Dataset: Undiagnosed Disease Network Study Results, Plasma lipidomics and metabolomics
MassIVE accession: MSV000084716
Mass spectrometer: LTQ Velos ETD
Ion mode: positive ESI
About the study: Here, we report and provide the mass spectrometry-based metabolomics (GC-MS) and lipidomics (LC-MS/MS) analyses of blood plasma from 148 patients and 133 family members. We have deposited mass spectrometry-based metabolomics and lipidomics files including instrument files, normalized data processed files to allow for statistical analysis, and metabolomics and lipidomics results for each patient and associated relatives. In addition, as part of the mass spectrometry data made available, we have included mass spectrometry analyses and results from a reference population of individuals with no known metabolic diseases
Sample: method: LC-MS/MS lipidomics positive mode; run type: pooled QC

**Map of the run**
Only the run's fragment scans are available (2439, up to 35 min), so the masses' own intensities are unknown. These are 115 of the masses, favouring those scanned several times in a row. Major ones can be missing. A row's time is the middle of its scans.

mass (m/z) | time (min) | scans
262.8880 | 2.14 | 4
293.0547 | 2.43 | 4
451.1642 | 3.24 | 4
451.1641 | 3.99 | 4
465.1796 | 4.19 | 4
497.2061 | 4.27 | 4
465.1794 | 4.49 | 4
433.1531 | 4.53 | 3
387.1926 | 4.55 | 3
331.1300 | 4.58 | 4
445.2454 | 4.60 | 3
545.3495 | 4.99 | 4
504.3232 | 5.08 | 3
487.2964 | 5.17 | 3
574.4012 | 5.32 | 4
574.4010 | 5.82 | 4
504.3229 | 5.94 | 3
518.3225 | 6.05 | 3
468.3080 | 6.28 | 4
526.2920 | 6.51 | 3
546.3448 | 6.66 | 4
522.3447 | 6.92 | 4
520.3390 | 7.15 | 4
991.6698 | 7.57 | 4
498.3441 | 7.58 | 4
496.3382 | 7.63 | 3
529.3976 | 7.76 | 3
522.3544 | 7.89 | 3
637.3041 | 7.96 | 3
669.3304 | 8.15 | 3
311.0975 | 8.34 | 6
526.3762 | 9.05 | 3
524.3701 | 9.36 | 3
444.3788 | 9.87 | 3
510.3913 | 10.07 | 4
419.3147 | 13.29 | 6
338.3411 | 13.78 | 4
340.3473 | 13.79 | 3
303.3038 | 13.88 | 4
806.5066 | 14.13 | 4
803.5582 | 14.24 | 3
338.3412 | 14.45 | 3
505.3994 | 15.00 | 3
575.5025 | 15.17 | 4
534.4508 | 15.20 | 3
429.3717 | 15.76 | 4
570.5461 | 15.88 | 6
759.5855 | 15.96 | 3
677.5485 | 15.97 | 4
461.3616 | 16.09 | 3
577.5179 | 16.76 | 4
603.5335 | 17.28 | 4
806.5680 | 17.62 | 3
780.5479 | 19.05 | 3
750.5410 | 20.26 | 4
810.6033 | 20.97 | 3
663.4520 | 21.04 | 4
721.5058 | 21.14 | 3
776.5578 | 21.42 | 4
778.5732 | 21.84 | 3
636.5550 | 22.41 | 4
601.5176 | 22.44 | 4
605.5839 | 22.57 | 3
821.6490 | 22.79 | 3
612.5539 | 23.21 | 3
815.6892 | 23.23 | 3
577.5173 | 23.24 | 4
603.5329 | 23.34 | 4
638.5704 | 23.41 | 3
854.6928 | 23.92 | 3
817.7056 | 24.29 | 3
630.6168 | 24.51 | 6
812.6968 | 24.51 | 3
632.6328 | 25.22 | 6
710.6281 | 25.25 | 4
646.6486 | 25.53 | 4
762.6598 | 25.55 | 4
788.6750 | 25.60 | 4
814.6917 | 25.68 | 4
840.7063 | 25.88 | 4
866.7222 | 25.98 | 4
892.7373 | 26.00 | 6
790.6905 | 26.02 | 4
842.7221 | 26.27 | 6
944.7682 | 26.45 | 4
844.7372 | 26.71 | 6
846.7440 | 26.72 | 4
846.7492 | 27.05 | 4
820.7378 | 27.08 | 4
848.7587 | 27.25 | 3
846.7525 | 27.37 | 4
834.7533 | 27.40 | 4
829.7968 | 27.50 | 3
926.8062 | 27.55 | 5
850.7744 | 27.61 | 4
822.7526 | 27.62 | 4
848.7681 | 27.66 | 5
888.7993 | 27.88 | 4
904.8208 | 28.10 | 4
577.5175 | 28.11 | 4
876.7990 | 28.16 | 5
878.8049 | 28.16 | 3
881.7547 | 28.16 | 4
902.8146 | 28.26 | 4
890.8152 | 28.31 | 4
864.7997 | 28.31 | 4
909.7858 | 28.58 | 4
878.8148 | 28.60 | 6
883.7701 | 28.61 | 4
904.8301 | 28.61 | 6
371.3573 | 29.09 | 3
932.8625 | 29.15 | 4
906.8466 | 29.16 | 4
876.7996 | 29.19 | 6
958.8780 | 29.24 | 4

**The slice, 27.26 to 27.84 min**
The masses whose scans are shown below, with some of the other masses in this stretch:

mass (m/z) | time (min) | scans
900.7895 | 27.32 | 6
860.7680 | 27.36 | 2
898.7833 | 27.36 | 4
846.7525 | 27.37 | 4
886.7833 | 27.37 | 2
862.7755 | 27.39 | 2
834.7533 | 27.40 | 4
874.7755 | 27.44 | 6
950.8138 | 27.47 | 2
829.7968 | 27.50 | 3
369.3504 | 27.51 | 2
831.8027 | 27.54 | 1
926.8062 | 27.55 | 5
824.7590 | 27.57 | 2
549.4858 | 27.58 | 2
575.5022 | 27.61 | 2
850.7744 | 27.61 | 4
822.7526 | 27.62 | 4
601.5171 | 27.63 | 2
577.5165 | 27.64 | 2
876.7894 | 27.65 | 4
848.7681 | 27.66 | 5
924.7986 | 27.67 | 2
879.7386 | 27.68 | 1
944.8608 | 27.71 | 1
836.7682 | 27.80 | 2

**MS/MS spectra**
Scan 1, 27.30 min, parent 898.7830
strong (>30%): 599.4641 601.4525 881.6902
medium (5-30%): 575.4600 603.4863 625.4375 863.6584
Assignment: Ion formula probably C57H104NO6+. Some main peaks are unassigned, so the spectrum may be mixed.

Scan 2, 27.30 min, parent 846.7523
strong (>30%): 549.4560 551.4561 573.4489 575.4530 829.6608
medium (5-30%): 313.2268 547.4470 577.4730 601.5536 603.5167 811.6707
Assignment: Composition C53H100NO6+; not identified further. A better scan would help confirm this.

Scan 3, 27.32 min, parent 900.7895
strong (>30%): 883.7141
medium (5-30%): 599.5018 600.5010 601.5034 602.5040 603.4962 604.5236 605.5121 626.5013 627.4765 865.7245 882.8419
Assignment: Composition C57H104NO6+; not identified further. What was isolated is the M+2 isotope of that ion.

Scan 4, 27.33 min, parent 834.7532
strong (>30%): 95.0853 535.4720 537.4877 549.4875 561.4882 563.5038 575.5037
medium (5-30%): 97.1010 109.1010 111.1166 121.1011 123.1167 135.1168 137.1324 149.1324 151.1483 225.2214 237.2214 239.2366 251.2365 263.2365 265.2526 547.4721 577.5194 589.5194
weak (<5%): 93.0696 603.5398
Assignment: triacylglycerol; TG 49:2; C52H96O6; [M+NH4]+.
Peaks: 93.0696 C7H9+; 95.0853 C7H11+; 97.1010 C7H13+; 109.1010 C8H13+; 111.1166 C8H15+; 121.1011 C9H13+; 123.1167 C9H15+; 135.1168 C10H15+; 137.1324 C10H17+; 149.1324 C11H17+; 151.1483 C11H19+; 225.2214 C15H29O+; 237.2214 C16H29O+; 239.2366 C16H31O+; 251.2365 C17H31O+; 263.2365 C18H31O+; 265.2526 C18H33O+; 535.4720 C34H63O4+; 537.4877 C34H65O4+; 547.4721 C35H63O4+; 549.4875 C35H65O4+; 561.4882 C36H65O4+; 563.5038 C36H67O4+; 575.5037 C37H67O4+; 577.5194 C37H69O4+; 589.5194 C38H69O4+

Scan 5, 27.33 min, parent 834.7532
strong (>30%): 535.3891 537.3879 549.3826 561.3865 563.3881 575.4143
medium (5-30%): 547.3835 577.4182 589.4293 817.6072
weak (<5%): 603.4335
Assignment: Composition C52H100NO6+; not identified further. A better scan would help confirm this. Some main peaks are unassigned, so the spectrum may be mixed.

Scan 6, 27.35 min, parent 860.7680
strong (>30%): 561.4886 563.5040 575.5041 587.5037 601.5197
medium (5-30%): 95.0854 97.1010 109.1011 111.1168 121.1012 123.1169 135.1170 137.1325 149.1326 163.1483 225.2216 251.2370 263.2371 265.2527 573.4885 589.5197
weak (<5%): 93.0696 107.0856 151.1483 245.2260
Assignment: triacylglycerol; TG 51:3; C54H98O6; [M+NH4]+.
Peaks: 93.0696 C7H9+; 95.0854 C7H11+; 97.1010 C7H13+; 107.0856 C8H11+; 109.1011 C8H13+; 111.1168 C8H15+; 121.1012 C9H13+; 123.1169 C9H15+; 135.1170 C10H15+; 137.1325 C10H17+; 149.1326 C11H17+; 151.1483 C11H19+; 163.1483 C12H19+; 225.2216 C15H29O+; 245.2260 C18H29+; 251.2370 C17H31O+; 263.2371 C18H31O+; 265.2527 C18H33O+; 561.4886 C36H65O4+; 563.5040 C36H67O4+; 573.4885 C37H65O4+; 575.5041 C37H67O4+; 587.5037 C38H67O4+; 589.5197 C38H69O4+; 601.5197 C39H69O4+

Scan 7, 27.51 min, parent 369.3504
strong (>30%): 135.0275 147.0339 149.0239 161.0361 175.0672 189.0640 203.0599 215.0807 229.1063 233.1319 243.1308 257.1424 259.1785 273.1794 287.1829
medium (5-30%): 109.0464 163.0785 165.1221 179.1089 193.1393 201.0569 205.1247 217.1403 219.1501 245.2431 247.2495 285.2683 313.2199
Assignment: Composition C27H45+; not identified further. A better scan would help confirm this. Some main peaks are unassigned, so the spectrum may be mixed.

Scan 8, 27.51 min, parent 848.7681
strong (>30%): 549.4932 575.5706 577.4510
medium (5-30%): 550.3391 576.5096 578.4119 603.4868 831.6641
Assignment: Ion formula probably C53H102NO6+.

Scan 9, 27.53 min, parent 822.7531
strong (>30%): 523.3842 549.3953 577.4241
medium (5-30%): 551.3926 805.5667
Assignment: Composition C51H100NO6+; not identified further. A better scan would help confirm this. Some main peaks are unassigned, so the spectrum may be mixed.

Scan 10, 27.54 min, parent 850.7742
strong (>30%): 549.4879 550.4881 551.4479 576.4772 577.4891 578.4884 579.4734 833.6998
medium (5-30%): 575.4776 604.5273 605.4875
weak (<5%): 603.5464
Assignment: Ion formula probably C53H102NO6+. What was isolated is the M+2 isotope of that ion.

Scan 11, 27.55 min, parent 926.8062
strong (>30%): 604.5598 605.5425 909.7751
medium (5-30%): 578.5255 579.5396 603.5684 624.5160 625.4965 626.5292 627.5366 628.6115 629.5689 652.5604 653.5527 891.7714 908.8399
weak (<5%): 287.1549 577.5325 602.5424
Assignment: Ion formula probably C59H106NO6+. What was isolated is the M+2 isotope of that ion.

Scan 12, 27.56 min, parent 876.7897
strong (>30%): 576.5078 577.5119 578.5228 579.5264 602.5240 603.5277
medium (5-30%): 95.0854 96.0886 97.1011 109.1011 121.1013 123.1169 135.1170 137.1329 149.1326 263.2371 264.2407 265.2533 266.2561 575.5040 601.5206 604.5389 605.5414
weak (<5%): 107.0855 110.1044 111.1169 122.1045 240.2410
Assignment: Ion formula probably C55H104NO6+. What was isolated is the M+2 isotope of that ion.

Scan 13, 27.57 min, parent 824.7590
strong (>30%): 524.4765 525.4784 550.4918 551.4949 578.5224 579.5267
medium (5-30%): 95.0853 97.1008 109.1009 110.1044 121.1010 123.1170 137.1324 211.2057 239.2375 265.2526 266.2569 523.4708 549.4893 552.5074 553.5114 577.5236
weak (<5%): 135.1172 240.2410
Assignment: Ion formula probably C51H100NO6+. What was isolated is the M+2 isotope of that ion.

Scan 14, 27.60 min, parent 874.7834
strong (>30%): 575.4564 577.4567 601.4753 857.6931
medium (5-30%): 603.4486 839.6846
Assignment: Composition C55H104NO6+; not identified further. A better scan would help confirm this. Some main peaks are unassigned, so the spectrum may be mixed.

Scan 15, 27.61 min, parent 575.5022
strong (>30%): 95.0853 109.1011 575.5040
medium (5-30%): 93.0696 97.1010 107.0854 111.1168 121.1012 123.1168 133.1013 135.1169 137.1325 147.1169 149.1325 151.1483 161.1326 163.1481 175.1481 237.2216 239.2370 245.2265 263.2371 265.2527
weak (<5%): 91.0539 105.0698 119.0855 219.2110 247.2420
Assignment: Composition C37H67O4+; not identified further. Estimated probability 0.99. Class: Glycerolipids.
Peaks: 91.0539 C7H7+; 93.0696 C7H9+; 95.0853 C7H11+; 97.1010 C7H13+; 105.0698 C8H9+; 107.0854 C8H11+; 109.1011 C8H13+; 111.1168 C8H15+; 119.0855 C9H11+; 121.1012 C9H13+; 123.1168 C9H15+; 133.1013 C10H13+; 135.1169 C10H15+; 137.1325 C10H17+; 147.1169 C11H15+; 149.1325 C11H17+; 151.1483 C11H19+; 161.1326 C12H17+; 163.1481 C12H19+; 175.1481 C13H19+; 219.2110 C16H27+; 237.2216 C16H29O+; 239.2370 C16H31O+; 245.2265 C18H29+; 247.2420 C18H31+; 263.2371 C18H31O+; 265.2527 C18H33O+; 575.5040 C37H67O4+ (precursor)

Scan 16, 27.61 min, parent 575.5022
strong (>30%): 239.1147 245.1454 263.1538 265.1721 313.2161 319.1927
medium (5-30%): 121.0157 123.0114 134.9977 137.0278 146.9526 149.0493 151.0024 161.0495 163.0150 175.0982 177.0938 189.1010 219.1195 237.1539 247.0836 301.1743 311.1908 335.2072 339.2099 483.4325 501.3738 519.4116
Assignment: Composition C37H67O4+; not identified further. A better scan would help confirm this. Some main peaks are unassigned, so the spectrum may be mixed.

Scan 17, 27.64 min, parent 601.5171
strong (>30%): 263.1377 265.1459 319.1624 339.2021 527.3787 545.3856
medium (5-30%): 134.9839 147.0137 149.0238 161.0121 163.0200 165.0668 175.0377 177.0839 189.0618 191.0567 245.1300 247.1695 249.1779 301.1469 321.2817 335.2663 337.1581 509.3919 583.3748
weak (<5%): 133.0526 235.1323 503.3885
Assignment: Ion formula probably C39H69O4+. A better scan would help confirm this. Some main peaks are unassigned, so the spectrum may be mixed.

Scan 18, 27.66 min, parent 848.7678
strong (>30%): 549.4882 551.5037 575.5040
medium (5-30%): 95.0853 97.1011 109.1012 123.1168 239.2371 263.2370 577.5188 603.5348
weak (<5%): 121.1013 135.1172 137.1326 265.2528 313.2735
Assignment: [M+NH4]+ of TG 50:2, C53H98O6 (rule-based lipid annotation). Sum composition; the individual chains are not resolved.
Peaks: 95.0853 C7H11+; 97.1011 C7H13+; 109.1012 C8H13+; 121.1013 C9H13+; 123.1168 C9H15+; 135.1172 C10H15+; 137.1326 C10H17+; 239.2371 C16H31O+; 263.2370 C18H31O+; 265.2528 C18H33O+; 313.2735 C19H37O3+; 549.4882 C35H65O4+; 551.5037 C35H67O4+; 575.5040 C37H67O4+; 577.5188 C37H69O4+; 603.5348 C39H71O4+

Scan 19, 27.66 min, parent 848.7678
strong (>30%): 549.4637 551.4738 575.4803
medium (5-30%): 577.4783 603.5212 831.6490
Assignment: Ion formula probably C53H102NO6+. A better scan would help confirm this. Some main peaks are unassigned, so the spectrum may be mixed.

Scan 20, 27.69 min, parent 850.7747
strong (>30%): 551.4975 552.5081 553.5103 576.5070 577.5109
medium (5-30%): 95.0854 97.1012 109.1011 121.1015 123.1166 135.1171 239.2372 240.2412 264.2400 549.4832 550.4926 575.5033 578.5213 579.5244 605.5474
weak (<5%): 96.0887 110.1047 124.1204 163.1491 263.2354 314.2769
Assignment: Composition C53H102NO6+; not identified further. What was isolated is the M+2 isotope of that ion.

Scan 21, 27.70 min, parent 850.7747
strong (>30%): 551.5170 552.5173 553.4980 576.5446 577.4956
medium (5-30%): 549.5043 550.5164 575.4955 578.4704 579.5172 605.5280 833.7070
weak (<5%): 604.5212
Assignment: Ion formula probably C53H102NO6+. What was isolated is the M+2 isotope of that ion.

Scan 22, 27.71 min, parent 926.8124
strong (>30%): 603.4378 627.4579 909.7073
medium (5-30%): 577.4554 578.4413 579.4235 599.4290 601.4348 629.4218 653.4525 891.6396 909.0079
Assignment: Composition C59H108NO6+; not identified further. A better scan would help confirm this. Some main peaks are unassigned, so the spectrum may be mixed.

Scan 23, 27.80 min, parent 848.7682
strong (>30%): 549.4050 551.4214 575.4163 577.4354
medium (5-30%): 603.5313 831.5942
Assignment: Composition C53H102NO6+; not identified further. A better scan would help confirm this. Some main peaks are unassigned, so the spectrum may be mixed.

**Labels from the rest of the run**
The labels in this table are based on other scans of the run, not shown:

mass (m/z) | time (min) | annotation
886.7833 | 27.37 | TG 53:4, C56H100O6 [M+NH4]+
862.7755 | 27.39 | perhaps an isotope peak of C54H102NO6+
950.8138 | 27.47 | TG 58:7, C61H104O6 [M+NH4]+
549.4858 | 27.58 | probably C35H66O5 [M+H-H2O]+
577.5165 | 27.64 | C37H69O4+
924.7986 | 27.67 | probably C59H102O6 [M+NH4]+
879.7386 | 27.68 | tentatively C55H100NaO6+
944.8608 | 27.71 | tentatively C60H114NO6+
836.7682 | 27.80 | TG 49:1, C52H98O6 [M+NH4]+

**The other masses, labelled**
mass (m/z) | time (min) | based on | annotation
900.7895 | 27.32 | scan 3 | perhaps an isotope peak of C57H104NO6+
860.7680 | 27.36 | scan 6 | TG 51:3, C54H98O6 [M+NH4]+
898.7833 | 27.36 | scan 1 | tentatively C57H104NO6+ (the spectrum may be mixed)
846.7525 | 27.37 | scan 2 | probably C53H100NO6+
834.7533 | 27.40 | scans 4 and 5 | TG 49:2, C52H96O6 [M+NH4]+
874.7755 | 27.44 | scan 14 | probably C55H104NO6+ (the spectrum may be mixed)
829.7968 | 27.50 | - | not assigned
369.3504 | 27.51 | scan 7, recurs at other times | probably C27H45+ (the spectrum may be mixed) (perhaps background, or a peak's tail)
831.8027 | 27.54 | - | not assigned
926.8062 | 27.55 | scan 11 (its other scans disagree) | perhaps an isotope peak of C59H106NO6+
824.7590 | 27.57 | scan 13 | perhaps an isotope peak of C51H100NO6+
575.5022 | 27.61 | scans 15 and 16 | C37H67O4+
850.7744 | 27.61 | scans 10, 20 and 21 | perhaps an isotope peak of C53H102NO6+
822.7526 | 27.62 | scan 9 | probably C51H100NO6+ (the spectrum may be mixed)
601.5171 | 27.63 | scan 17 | tentatively C39H69O4+ (the spectrum may be mixed)
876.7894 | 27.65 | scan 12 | perhaps an isotope peak of C55H104NO6+
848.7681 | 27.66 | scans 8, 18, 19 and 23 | TG 50:2, C53H98O6 [M+NH4]+